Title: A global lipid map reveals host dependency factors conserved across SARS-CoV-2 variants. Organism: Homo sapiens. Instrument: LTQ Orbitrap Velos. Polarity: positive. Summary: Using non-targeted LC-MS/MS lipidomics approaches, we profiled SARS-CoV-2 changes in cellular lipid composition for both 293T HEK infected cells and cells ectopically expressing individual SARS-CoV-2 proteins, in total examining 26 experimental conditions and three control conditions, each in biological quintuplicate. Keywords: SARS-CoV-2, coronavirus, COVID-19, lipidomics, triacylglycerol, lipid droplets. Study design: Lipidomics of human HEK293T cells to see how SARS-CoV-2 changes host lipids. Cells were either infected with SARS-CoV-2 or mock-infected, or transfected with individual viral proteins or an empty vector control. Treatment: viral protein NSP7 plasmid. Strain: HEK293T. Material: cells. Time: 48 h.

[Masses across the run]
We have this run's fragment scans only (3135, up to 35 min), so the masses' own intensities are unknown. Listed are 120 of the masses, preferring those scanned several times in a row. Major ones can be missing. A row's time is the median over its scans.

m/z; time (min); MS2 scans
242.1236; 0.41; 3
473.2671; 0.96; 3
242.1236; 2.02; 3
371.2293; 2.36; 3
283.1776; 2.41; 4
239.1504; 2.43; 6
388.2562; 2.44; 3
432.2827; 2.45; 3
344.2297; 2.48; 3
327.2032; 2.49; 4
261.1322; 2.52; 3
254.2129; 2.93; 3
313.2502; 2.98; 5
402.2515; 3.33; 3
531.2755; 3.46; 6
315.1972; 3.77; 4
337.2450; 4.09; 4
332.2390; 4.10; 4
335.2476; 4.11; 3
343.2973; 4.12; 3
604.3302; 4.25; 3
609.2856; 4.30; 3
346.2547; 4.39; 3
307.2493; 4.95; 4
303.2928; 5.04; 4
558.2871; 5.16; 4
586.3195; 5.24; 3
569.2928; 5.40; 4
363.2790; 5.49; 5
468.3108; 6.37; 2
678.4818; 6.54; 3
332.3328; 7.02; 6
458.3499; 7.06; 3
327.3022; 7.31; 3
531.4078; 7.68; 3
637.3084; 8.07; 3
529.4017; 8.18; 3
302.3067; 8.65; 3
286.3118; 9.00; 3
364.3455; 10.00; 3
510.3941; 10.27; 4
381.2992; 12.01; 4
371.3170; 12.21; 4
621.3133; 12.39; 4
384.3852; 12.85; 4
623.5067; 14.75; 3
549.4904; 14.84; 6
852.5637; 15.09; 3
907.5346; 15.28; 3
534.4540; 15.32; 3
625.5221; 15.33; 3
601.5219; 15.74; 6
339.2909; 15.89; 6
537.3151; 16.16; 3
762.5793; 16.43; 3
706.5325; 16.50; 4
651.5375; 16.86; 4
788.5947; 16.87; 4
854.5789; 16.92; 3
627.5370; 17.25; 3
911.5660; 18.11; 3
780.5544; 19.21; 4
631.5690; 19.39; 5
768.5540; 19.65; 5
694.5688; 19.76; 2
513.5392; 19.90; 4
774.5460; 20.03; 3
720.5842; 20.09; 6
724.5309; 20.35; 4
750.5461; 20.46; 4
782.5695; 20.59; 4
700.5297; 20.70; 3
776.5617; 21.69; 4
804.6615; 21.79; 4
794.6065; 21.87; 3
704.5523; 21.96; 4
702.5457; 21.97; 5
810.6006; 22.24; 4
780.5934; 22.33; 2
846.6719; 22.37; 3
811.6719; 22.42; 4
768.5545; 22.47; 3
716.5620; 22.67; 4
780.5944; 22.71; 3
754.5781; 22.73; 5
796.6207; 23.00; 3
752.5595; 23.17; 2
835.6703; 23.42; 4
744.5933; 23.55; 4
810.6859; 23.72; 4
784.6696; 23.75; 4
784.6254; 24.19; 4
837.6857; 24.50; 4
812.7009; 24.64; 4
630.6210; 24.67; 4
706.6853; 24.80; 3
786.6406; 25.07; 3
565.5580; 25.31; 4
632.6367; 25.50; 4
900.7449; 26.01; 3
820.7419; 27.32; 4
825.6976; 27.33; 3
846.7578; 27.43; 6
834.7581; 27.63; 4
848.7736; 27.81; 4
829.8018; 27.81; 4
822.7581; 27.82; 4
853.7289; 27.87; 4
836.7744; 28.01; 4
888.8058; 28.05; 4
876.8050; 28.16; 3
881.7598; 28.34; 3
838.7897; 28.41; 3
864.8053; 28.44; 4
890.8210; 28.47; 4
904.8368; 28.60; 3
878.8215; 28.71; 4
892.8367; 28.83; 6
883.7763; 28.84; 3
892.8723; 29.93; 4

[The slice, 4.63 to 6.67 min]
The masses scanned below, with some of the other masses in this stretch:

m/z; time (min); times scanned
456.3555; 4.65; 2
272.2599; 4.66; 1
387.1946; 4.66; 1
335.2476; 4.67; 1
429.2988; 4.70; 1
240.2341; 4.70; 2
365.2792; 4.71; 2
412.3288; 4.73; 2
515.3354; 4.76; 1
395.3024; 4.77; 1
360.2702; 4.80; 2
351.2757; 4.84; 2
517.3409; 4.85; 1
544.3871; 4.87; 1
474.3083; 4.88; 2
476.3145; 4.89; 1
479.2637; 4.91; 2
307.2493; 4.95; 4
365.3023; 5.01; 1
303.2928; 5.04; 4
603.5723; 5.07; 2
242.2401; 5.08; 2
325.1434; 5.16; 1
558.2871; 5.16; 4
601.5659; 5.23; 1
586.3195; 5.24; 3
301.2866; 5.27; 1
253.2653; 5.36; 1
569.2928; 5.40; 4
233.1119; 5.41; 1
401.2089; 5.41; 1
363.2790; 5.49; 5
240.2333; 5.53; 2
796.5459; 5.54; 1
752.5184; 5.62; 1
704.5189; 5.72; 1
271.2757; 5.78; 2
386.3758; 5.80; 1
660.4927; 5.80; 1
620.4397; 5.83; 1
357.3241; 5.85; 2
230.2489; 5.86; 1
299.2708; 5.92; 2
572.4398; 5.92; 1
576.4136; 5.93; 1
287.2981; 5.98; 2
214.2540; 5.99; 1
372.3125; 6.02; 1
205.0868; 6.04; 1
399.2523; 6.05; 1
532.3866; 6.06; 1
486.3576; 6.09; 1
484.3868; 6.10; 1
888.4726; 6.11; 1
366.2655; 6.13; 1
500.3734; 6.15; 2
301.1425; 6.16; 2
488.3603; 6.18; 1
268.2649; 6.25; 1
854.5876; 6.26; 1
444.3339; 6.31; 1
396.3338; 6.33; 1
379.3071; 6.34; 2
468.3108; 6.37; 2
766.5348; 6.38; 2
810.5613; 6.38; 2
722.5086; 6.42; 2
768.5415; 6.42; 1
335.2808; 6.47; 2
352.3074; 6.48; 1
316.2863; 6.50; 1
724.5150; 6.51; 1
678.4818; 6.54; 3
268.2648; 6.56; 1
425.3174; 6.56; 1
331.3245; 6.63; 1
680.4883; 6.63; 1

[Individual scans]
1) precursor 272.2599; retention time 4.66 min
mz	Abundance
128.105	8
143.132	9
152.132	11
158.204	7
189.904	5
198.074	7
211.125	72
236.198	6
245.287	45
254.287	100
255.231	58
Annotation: Tentative composition C16H34NO2+. Much of the strong signal is not assigned to this ion.

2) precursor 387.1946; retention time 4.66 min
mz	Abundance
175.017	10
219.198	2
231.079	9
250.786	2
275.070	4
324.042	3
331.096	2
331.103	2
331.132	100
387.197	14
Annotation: Losses from the precursor: C4H8 to 331.132. Formula candidates: C19H32O6P+, score 0.50. Top candidate: [M+H]+ of C19H31O6P. Assuming C19H32O6P+: peaks explained: 331.132 C15H24O6P+, 231.079 C10H16O4P+, 175.017 C6H8O4P+. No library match.

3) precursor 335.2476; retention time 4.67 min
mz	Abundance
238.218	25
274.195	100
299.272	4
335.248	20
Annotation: Formula candidates: C17H36ClN2O2+, score 0.11. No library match.

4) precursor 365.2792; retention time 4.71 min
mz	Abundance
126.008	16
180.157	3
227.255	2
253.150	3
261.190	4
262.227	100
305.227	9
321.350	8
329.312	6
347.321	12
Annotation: Tentative composition C19H38N2NaO3+. This ion alone may not settle the call. (p = 0.81)

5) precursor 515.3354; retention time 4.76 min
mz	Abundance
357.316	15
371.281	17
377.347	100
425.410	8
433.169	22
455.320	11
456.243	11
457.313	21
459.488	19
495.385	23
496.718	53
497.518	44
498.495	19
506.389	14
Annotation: Tentative composition C26H47N2O8+. This ion alone may not settle the call. Much of the strong signal is not assigned to this ion.

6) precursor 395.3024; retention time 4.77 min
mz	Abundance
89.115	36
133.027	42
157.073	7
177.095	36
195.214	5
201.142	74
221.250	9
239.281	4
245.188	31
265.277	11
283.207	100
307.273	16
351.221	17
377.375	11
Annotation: Tentative composition C20H43O7+. This scan alone may not settle the call. Much of the strong signal is not assigned to this ion.

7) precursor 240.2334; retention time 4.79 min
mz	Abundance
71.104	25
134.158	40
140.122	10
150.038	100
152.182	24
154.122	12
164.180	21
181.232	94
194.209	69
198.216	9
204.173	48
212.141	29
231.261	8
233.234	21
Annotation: Tentative composition C15H30NO+. This scan alone may not settle the call. Much of the strong signal is not assigned to this ion.

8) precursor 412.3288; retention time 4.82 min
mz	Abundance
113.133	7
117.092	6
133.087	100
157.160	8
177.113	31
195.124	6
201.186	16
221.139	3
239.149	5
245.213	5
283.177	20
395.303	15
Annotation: [M+NH4]+ of C20H42O7; best candidate, uncertain: CCCCCCCCOCCOCCOCCOCCOCCOCCO. (p = 0.54). Likely class: Organooxygen compounds.
Fragment ions: 113.133 = C8H17+ | 117.092 = C6H13O2+ | 133.087 = C6H13O3+ | 157.160 = C10H21O+ | 177.113 = C8H17O4+ | 195.124 = C8H19O5+ | 201.186 = C12H25O2+ | 283.177 = C12H27O7+ (C8H19N lost) | 395.303 = C20H43O7+ (NH3 lost)
Structure candidates for C20H42O7 [M+NH4]+, most likely first: CCCCCCCCOCCOCCOCCOCCOCCOCCO 54% | other 46%

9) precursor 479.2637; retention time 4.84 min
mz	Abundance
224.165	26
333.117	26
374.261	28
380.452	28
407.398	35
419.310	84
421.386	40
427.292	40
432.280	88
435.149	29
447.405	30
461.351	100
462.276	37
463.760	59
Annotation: The ion is C24H40NaO8+. This ion alone may not settle the call.

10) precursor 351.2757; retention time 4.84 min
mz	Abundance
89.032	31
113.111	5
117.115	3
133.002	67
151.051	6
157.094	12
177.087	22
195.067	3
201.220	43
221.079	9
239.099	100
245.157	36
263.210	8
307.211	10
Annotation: The ion is C18H39O6+. This scan alone may not settle the call. Much of the strong signal is not assigned to this ion.

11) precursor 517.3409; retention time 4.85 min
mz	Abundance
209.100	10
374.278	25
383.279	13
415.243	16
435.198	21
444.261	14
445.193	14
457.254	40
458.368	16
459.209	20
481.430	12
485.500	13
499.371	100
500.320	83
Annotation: Tentative composition C28H45N4O5+. This scan alone may not settle the call.

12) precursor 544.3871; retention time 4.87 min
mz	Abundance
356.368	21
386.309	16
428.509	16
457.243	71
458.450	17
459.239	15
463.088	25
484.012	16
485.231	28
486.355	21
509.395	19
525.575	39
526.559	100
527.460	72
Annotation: Tentative composition C29H54NO8+. This scan alone may not settle the call. Much of the strong signal is not assigned to this ion.

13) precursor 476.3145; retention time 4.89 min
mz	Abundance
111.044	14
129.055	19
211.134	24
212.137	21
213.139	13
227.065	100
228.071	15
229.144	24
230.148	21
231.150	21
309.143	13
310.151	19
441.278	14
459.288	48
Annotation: Tentative composition C24H44NO8+. What was isolated is the M+2 isotope of that ion. (p = 0.88)

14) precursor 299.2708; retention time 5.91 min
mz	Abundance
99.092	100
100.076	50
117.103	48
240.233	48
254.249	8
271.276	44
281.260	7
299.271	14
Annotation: Ion C17H35N2O2+, likely [M+H]+ of C17H34N2O2; structure open. (p = 0.94).
Fragment ions: 99.092 = C5H11N2+ | 100.076 = C5H10NO+ (C12H25NO lost) | 117.103 = C5H13N2O+ (C12H22O lost) | 240.233 = C15H30NO+ (C2H5NO lost) | 254.249 = C16H32NO+ (CH3NO lost) | 271.276 = C16H35N2O+ (CO lost) | 281.260 = C17H33N2O+ (H2O lost) | 299.271 = C17H35N2O2+ precursor
Structure candidates for C17H34N2O2 [M+H]+, most likely first: CCCCCCCCCCCC(=O)NCCCN(C)C=O (in silico) 8% | CCCCCCCCCCCC(=O)NCCCCNC=O (in silico) 3% | other 89%

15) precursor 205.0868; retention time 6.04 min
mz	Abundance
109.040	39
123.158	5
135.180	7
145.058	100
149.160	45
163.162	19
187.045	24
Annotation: Tentative composition C12H13O3+. This scan alone may not settle the call. Much of the strong signal is not assigned to this ion.

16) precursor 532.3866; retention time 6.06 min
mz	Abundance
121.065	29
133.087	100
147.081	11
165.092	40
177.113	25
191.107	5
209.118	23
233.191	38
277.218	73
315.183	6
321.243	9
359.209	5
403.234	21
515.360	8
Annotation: [M+NH4]+ of C28H50O8, probably CC(C)(C)CC(C)(C)c1ccc(OCCOCCOCCOCCOCCOCCOCCO)cc1. (p = 0.74). Likely class: Benzene and substituted derivatives.
Fragment ions: 121.065 = C8H9O+ | 147.081 = C10H11O+ | 165.092 = C10H13O2+ | 191.107 = C12H15O2+ | 209.118 = C12H17O3+ | 233.191 = C16H25O+ (*CCOc1ccc(C(C)(C)CC(C)(C)C)cc1) | 277.218 = C18H29O2+ (*CCOCCOc1ccc(C(C)(C)CC(C)(C)C)cc1) | 315.183 = C16H27O6+ | 359.209 = C18H31O7+ (C10H23NO lost) | 403.234 = C20H35O8+ (*c1ccc(OCCOCCOCCOCCOCCOCCOCCO)cc1) | 515.360 = C28H51O8+ (NH3 lost)
Structure candidates for C28H50O8 [M+NH4]+, most likely first: CC(C)(C)CC(C)(C)c1ccc(OCCOCCOCCOCCOCCOCCOCCO)cc1 74% | other 26%

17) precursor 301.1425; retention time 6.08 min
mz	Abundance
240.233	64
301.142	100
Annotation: Tentative composition C16H22NaO4+.

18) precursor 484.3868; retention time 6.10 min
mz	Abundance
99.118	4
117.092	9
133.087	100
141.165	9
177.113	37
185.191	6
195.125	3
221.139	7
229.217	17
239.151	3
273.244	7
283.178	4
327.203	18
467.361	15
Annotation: [M+NH4]+ of C24H50O8; a weak lead is CCCCCCCCCCOCCOCCOCCOCCOCCOCCOCCO or something close to it. (p = 0.56).
Fragment ions: 117.092 = C6H13O2+ | 133.087 = C6H13O3+ | 141.165 = C10H21+ | 177.113 = C8H17O4+ | 185.191 = C12H25O+ | 221.139 = C10H21O5+ | 229.217 = C14H29O2+ | 327.203 = C14H31O8+ (C10H23N lost) | 467.361 = C24H51O8+ (NH3 lost)

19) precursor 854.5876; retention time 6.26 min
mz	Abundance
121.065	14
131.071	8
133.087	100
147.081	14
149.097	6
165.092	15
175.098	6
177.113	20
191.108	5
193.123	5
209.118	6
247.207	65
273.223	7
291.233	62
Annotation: [M+NH4]+ of C43H80O15; a weak lead is CCCCCCCCCc1ccc(OCCOCCOCCOCCOCCOCCOCCOCCOCCOCCOCCOCCOCCOCCO)cc1 or something close to it. (p = 0.52). Likely class: Phenol ethers.
Fragment ions: 121.065 = C8H9O+ | 131.071 = C6H11O3+ | 133.087 = C6H13O3+ | 147.081 = C10H11O+ | 149.097 = C10H13O+ | 165.092 = C10H13O2+ | 175.098 = C8H15O4+ | 177.113 = C8H17O4+ | 191.108 = C12H15O2+ | 193.123 = C12H17O2+ | 209.118 = C12H17O3+ | 247.207 = C17H27O+ | 273.223 = C19H29O+ | 291.233 = C19H31O2+
Structure candidates for C43H80O15 [M+NH4]+, most likely first: CCCCCCCCCc1ccc(OCCOCCOCCOCCOCCOCCOCCOCCOCCOCCOCCOCCOCCOCCO)cc1 23% | CCC(C)CCC(CC)c1ccc(OCCOCCOCCOCCOCCOCCOCCOCCOCCOCCOCCOCCOCCOCCO)cc1 4% | CCCCCCC(C)(C)c1ccc(OCCOCCOCCOCCOCCOCCOCCOCCOCCOCCOCCOCCOCCOCCO)cc1 3% | other 70%

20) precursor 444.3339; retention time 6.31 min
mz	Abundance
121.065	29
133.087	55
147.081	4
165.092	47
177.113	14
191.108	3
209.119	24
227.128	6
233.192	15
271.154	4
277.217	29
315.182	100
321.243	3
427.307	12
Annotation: [M+NH4]+ of C24H42O6, probably CC(C)(C)CC(C)(C)c1ccc(OCCOCCOCCOCCOCCO)cc1. (p = 0.71). Likely class: Benzene and substituted derivatives.
Fragment ions: 121.065 = C8H9O+ | 147.081 = C10H11O+ | 165.092 = C10H13O2+ | 209.119 = C12H17O3+ | 233.192 = C16H25O+ (*CCOc1ccc(C(C)(C)CC(C)(C)C)cc1) | 315.182 = C16H27O6+ (*c1ccc(OCCOCCOCCOCCOCCO)cc1) | 427.307 = C24H43O6+ (NH3 lost)
Structure candidates for C24H42O6 [M+NH4]+, most likely first: CC(C)(C)CC(C)(C)c1ccc(OCCOCCOCCOCCOCCO)cc1 71% | CCCCCC(C)(C)c1ccc(OCCOCCOCCOCCOCCO)cc1 4% | other 25%

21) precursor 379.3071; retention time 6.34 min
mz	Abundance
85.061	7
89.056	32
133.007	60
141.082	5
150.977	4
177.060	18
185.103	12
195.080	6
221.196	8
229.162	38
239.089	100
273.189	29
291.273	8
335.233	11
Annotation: The ion is C20H43O6+. This scan alone may not settle the call. Much of the strong signal is not assigned to this ion.

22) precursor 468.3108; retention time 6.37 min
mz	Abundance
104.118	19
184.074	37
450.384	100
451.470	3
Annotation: The ion is C22H47NO7P+. Much of the strong signal is not assigned to this ion.

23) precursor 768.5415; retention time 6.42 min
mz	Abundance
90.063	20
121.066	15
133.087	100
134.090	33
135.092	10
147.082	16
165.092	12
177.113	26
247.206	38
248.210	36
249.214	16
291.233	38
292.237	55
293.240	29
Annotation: [M+NH4]+ of C39H72O13; a weak lead is CCCCCCCCCc1ccc(OCCOCCOCCOCCOCCOCCOCCOCCOCCOCCOCCOCCO)cc1 or something close to it. What was isolated is the M+2 isotope of that ion. (p = 0.51)

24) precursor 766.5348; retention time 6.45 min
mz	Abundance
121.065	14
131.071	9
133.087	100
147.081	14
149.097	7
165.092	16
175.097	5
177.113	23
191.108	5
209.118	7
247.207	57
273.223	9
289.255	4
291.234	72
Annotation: [M+NH4]+ of C39H72O13; a weak lead is CCCCCCCCCc1ccc(OCCOCCOCCOCCOCCOCCOCCOCCOCCOCCOCCOCCO)cc1 or something close to it. (p = 0.53). Likely class: Phenol ethers.
Fragment ions: 121.065 = C8H9O+ | 131.071 = C6H11O3+ | 133.087 = C6H13O3+ | 147.081 = C10H11O+ | 149.097 = C10H13O+ | 165.092 = C10H13O2+ | 175.097 = C8H15O4+ | 177.113 = C8H17O4+ | 191.108 = C12H15O2+ | 209.118 = C12H17O3+ | 247.207 = C17H27O+ | 273.223 = C19H29O+ | 289.255 = C20H33O+ | 291.234 = C19H31O2+
Structure candidates for C39H72O13 [M+NH4]+, most likely first: CCCCCCCCCc1ccc(OCCOCCOCCOCCOCCOCCOCCOCCOCCOCCOCCOCCO)cc1 36% | CCC(C)CCC(CC)c1ccc(OCCOCCOCCOCCOCCOCCOCCOCCOCCOCCOCCOCCO)cc1 4% | CCCCCCC(C)(C)c1ccc(OCCOCCOCCOCCOCCOCCOCCOCCOCCOCCOCCOCCO)cc1 3% | other 57%

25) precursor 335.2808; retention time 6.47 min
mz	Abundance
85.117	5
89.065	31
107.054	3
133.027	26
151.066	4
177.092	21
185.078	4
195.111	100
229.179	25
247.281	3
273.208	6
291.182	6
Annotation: The ion is C18H39O5+. This scan alone may not settle the call. Much of the strong signal is not assigned to this ion.

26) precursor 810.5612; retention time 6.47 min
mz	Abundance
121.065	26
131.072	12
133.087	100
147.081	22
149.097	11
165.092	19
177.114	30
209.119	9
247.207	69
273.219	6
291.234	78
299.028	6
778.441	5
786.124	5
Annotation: [M+NH4]+ of C41H76O14; a weak lead is CCCCCCCCCc1ccc(OCCOCCOCCOCCOCCOCCOCCOCCOCCOCCOCCOCCOCCO)cc1 or something close to it. (p = 0.52). Likely class: Phenol ethers.
Fragment ions: 121.065 = C8H9O+ | 131.072 = C6H11O3+ | 133.087 = C6H13O3+ | 147.081 = C10H11O+ | 149.097 = C10H13O+ | 165.092 = C10H13O2+ | 177.114 = C8H17O4+ | 247.207 = C17H27O+ | 291.234 = C19H31O2+
Structure candidates for C41H76O14 [M+NH4]+, most likely first: CCCCCCCCCc1ccc(OCCOCCOCCOCCOCCOCCOCCOCCOCCOCCOCCOCCOCCO)cc1 38% | CCC(C)CCC(CC)c1ccc(OCCOCCOCCOCCOCCOCCOCCOCCOCCOCCOCCOCCOCCO)cc1 6% | CCCCCCC(C)(C)c1ccc(OCCOCCOCCOCCOCCOCCOCCOCCOCCOCCOCCOCCOCCO)cc1 5% | CCCCCC(C)(CC)c1ccc(OCCOCCOCCOCCOCCOCCOCCOCCOCCOCCOCCOCCOCCO)cc1 4% | other 47%

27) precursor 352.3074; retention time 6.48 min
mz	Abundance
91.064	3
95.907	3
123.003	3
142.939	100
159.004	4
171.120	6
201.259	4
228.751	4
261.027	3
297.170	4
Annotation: Tentative composition C18H42NO5+. This ion alone may not settle the call. Much of the strong signal is not assigned to this ion.

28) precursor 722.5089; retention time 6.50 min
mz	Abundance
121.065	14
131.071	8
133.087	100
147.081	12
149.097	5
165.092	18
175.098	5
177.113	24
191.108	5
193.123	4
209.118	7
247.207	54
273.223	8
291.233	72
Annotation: [M+NH4]+ of C37H68O12; a weak lead is CCCCCCCCCc1ccc(OCCOCCOCCOCCOCCOCCOCCOCCOCCOCCOCCO)cc1 or something close to it. (p = 0.53). Likely class: Phenol ethers.
Fragment ions: 121.065 = C8H9O+ | 131.071 = C6H11O3+ | 133.087 = C6H13O3+ | 147.081 = C10H11O+ | 149.097 = C10H13O+ | 165.092 = C10H13O2+ | 175.098 = C8H15O4+ | 177.113 = C8H17O4+ | 191.108 = C12H15O2+ | 193.123 = C12H17O2+ | 209.118 = C12H17O3+ | 247.207 = C17H27O+ | 273.223 = C19H29O+ | 291.233 = C19H31O2+
Structure candidates for C37H68O12 [M+NH4]+, most likely first: CCCCCCCCCc1ccc(OCCOCCOCCOCCOCCOCCOCCOCCOCCOCCOCCO)cc1 39% | CCCCCCC(C)(C)c1ccc(OCCOCCOCCOCCOCCOCCOCCOCCOCCOCCOCCO)cc1 5% | CCC(C)CCC(CC)c1ccc(OCCOCCOCCOCCOCCOCCOCCOCCOCCOCCOCCO)cc1 5% | CCCCCC(C)(CC)c1ccc(OCCOCCOCCOCCOCCOCCOCCOCCOCCOCCOCCO)cc1 4% | other 47%

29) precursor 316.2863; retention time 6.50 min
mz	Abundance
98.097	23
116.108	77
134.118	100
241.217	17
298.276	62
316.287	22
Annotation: [M+H]+ of C18H37NO3; probably N,N-bis(2-hydroxypropyl)dodecanamide, CCCCCCCCCCCC(=O)N(CC(C)O)CC(C)O or a near isomer. (p = 0.76).
Fragment ions: 98.097 = C6H12N+ | 116.108 = C6H14NO+ | 134.118 = C6H16NO2+ (C12H22O lost) | 241.217 = C15H29O2+ (C3H9NO lost) | 298.276 = C18H36NO2+ (H2O lost) | 316.287 = C18H38NO3+ precursor

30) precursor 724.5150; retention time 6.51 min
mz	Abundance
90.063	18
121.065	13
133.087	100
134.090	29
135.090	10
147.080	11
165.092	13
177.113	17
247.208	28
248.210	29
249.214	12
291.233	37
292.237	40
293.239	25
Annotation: [M+NH4]+ of C37H68O12; a weak lead is CCCCCCCCCc1ccc(OCCOCCOCCOCCOCCOCCOCCOCCOCCOCCOCCO)cc1 or something close to it. What was isolated is the M+2 isotope of that ion. (p = 0.50)

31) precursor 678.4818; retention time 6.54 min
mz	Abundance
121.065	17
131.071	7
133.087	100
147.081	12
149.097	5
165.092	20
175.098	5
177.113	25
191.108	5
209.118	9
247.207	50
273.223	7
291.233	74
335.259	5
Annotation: [M+NH4]+ of C35H64O11; a weak lead is CCCCCCCCCc1ccc(OCCOCCOCCOCCOCCOCCOCCOCCOCCOCCO)cc1 or something close to it. (p = 0.53). Likely class: Phenol ethers.
Fragment ions: 121.065 = C8H9O+ | 131.071 = C6H11O3+ | 133.087 = C6H13O3+ | 147.081 = C10H11O+ | 149.097 = C10H13O+ | 165.092 = C10H13O2+ | 175.098 = C8H15O4+ | 177.113 = C8H17O4+ | 191.108 = C12H15O2+ | 209.118 = C12H17O3+ | 247.207 = C17H27O+ | 273.223 = C19H29O+ | 291.233 = C19H31O2+ | 335.259 = C21H35O3+
Structure candidates for C35H64O11 [M+NH4]+, most likely first: CCCCCCCCCc1ccc(OCCOCCOCCOCCOCCOCCOCCOCCOCCOCCO)cc1 34% | CC(C)CC(C)CC(C)c1ccc(OCCOCCOCCOCCOCCOCCOCCOCCOCCOCCO)cc1 6% | CCC(C)CCC(CC)c1ccc(OCCOCCOCCOCCOCCOCCOCCOCCOCCOCCO)cc1 6% | CCCCCCC(C)(C)c1ccc(OCCOCCOCCOCCOCCOCCOCCOCCOCCOCCO)cc1 4% | CC(C)CCCCCCc1ccc(OCCOCCOCCOCCOCCOCCOCCOCCOCCOCCO)cc1 3% | other 47%

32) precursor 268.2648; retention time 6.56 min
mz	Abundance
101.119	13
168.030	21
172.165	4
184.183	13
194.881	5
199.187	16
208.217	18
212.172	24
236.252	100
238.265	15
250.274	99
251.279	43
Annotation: Tentative composition C17H34NO+. Much of the strong signal is not assigned to this ion.

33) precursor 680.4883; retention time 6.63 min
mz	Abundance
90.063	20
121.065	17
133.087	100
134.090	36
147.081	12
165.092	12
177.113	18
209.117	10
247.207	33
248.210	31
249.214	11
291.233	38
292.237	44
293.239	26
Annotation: Ion C35H68NO11+, likely [M+NH4]+ of C35H64O11; structure open. What was isolated is the M+2 isotope of that ion. (p = 0.77)

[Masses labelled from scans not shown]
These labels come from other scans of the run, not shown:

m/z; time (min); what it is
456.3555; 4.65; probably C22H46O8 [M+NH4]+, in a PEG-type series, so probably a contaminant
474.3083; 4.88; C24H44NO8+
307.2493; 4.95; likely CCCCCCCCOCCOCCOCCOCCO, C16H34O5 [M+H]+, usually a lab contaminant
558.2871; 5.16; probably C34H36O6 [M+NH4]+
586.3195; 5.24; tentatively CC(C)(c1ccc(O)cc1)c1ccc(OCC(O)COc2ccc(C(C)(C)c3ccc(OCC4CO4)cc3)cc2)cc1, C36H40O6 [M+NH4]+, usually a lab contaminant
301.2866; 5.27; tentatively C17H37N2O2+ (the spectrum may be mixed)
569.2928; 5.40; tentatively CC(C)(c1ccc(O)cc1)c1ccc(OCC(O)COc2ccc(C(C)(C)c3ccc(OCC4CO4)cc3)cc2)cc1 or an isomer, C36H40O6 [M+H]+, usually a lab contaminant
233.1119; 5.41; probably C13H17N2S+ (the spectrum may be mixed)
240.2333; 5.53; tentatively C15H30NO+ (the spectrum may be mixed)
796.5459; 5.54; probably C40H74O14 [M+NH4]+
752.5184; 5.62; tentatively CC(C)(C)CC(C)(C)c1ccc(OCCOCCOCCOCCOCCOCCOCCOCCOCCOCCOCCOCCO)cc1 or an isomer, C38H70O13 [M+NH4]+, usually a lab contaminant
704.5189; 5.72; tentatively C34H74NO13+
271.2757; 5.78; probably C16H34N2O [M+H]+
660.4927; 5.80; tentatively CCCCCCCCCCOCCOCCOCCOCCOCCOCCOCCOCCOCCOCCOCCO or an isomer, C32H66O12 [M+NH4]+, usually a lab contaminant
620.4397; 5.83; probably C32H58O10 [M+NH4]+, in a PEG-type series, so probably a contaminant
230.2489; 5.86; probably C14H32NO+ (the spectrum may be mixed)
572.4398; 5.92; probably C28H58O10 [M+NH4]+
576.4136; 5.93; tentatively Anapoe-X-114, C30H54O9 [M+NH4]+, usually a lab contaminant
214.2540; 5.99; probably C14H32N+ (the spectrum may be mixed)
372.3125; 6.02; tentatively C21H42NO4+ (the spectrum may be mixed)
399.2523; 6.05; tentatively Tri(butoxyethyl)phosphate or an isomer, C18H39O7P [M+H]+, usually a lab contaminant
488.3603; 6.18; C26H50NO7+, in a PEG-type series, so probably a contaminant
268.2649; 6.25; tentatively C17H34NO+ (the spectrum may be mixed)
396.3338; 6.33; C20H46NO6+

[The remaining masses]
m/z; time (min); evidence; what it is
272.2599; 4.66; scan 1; tentatively C16H34NO2+ (the spectrum may be mixed)
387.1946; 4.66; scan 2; not assigned
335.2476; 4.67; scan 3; not assigned
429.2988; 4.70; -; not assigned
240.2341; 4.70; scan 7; tentatively C15H30NO+ (the spectrum may be mixed)
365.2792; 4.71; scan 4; tentatively C19H38N2NaO3+
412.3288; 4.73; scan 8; tentatively CCCCCCCCOCCOCCOCCOCCOCCOCCO, C20H42O7 [M+NH4]+, usually a lab contaminant
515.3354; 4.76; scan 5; tentatively C26H47N2O8+ (the spectrum may be mixed)
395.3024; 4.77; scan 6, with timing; probably [M+H]+ of the molecule that gives 412.3288 (tentatively CCCCCCCCOCCOCCOCCOCCOCCOCCO), usually a lab contaminant
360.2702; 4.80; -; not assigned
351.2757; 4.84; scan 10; probably C18H39O6+ (the spectrum may be mixed)
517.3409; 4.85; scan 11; tentatively C28H45N4O5+
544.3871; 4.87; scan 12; tentatively C29H54NO8+ (the spectrum may be mixed)
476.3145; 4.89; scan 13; perhaps an isotope peak of C24H44NO8+
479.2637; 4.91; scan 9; probably C24H40NaO8+
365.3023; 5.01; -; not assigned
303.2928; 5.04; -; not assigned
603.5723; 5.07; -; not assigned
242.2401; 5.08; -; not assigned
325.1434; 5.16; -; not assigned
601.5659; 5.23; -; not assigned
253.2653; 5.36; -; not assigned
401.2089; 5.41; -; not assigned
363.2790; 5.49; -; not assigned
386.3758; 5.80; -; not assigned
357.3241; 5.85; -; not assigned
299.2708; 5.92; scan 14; probably C17H34N2O2 [M+H]+
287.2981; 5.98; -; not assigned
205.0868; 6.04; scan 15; tentatively C12H13O3+ (the spectrum may be mixed)
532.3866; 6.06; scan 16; likely CC(C)(C)CC(C)(C)c1ccc(OCCOCCOCCOCCOCCOCCOCCO)cc1, C28H50O8 [M+NH4]+, usually a lab contaminant
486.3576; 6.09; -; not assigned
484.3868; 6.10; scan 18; tentatively CCCCCCCCCCOCCOCCOCCOCCOCCOCCOCCO or an isomer, C24H50O8 [M+NH4]+, usually a lab contaminant
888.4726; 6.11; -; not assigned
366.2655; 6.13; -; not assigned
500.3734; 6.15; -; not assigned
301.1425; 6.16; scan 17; tentatively C16H22NaO4+
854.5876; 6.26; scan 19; tentatively CCCCCCCCCc1ccc(OCCOCCOCCOCCOCCOCCOCCOCCOCCOCCOCCOCCOCCOCCO)cc1 or an isomer, C43H80O15 [M+NH4]+, usually a lab contaminant
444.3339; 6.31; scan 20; likely CC(C)(C)CC(C)(C)c1ccc(OCCOCCOCCOCCOCCO)cc1, C24H42O6 [M+NH4]+, usually a lab contaminant
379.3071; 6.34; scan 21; probably C20H43O6+ (the spectrum may be mixed)
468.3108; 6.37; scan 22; probably C22H47NO7P+ (the spectrum may be mixed)
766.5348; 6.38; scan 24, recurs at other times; tentatively CCCCCCCCCc1ccc(OCCOCCOCCOCCOCCOCCOCCOCCOCCOCCOCCOCCO)cc1 or an isomer, C39H72O13 [M+NH4]+, usually a lab contaminant (perhaps background, or a peak's tail)
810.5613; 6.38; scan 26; tentatively CCCCCCCCCc1ccc(OCCOCCOCCOCCOCCOCCOCCOCCOCCOCCOCCOCCOCCO)cc1 or an isomer, C41H76O14 [M+NH4]+, usually a lab contaminant
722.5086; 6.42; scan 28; tentatively CCCCCCCCCc1ccc(OCCOCCOCCOCCOCCOCCOCCOCCOCCOCCOCCO)cc1 or an isomer, C37H68O12 [M+NH4]+, usually a lab contaminant
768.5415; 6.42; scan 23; perhaps an isotope peak of C39H76NO13+
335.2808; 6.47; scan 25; probably C18H39O5+ (the spectrum may be mixed)
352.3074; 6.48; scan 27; tentatively C18H42NO5+ (the spectrum may be mixed)
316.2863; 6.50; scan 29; likely N,N-bis(2-hydroxypropyl)dodecanamide or an isomer, C18H37NO3 [M+H]+, usually a lab contaminant
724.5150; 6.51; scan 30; perhaps an isotope peak of C37H72NO12+
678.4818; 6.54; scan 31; tentatively CCCCCCCCCc1ccc(OCCOCCOCCOCCOCCOCCOCCOCCOCCOCCO)cc1 or an isomer, C35H64O11 [M+NH4]+, usually a lab contaminant
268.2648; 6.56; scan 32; tentatively C17H34NO+ (the spectrum may be mixed)
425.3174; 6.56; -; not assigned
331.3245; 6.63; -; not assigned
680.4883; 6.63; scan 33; perhaps an isotope peak of C35H68NO11+

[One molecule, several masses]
- At 4.73 min, 2 masses probably come from one molecule, tentatively CCCCCCCCOCCOCCOCCOCCOCCOCCO (C20H42O7), usually a lab contaminant: 412.3288 [M+NH4]+ and 395.3024 [M+H]+.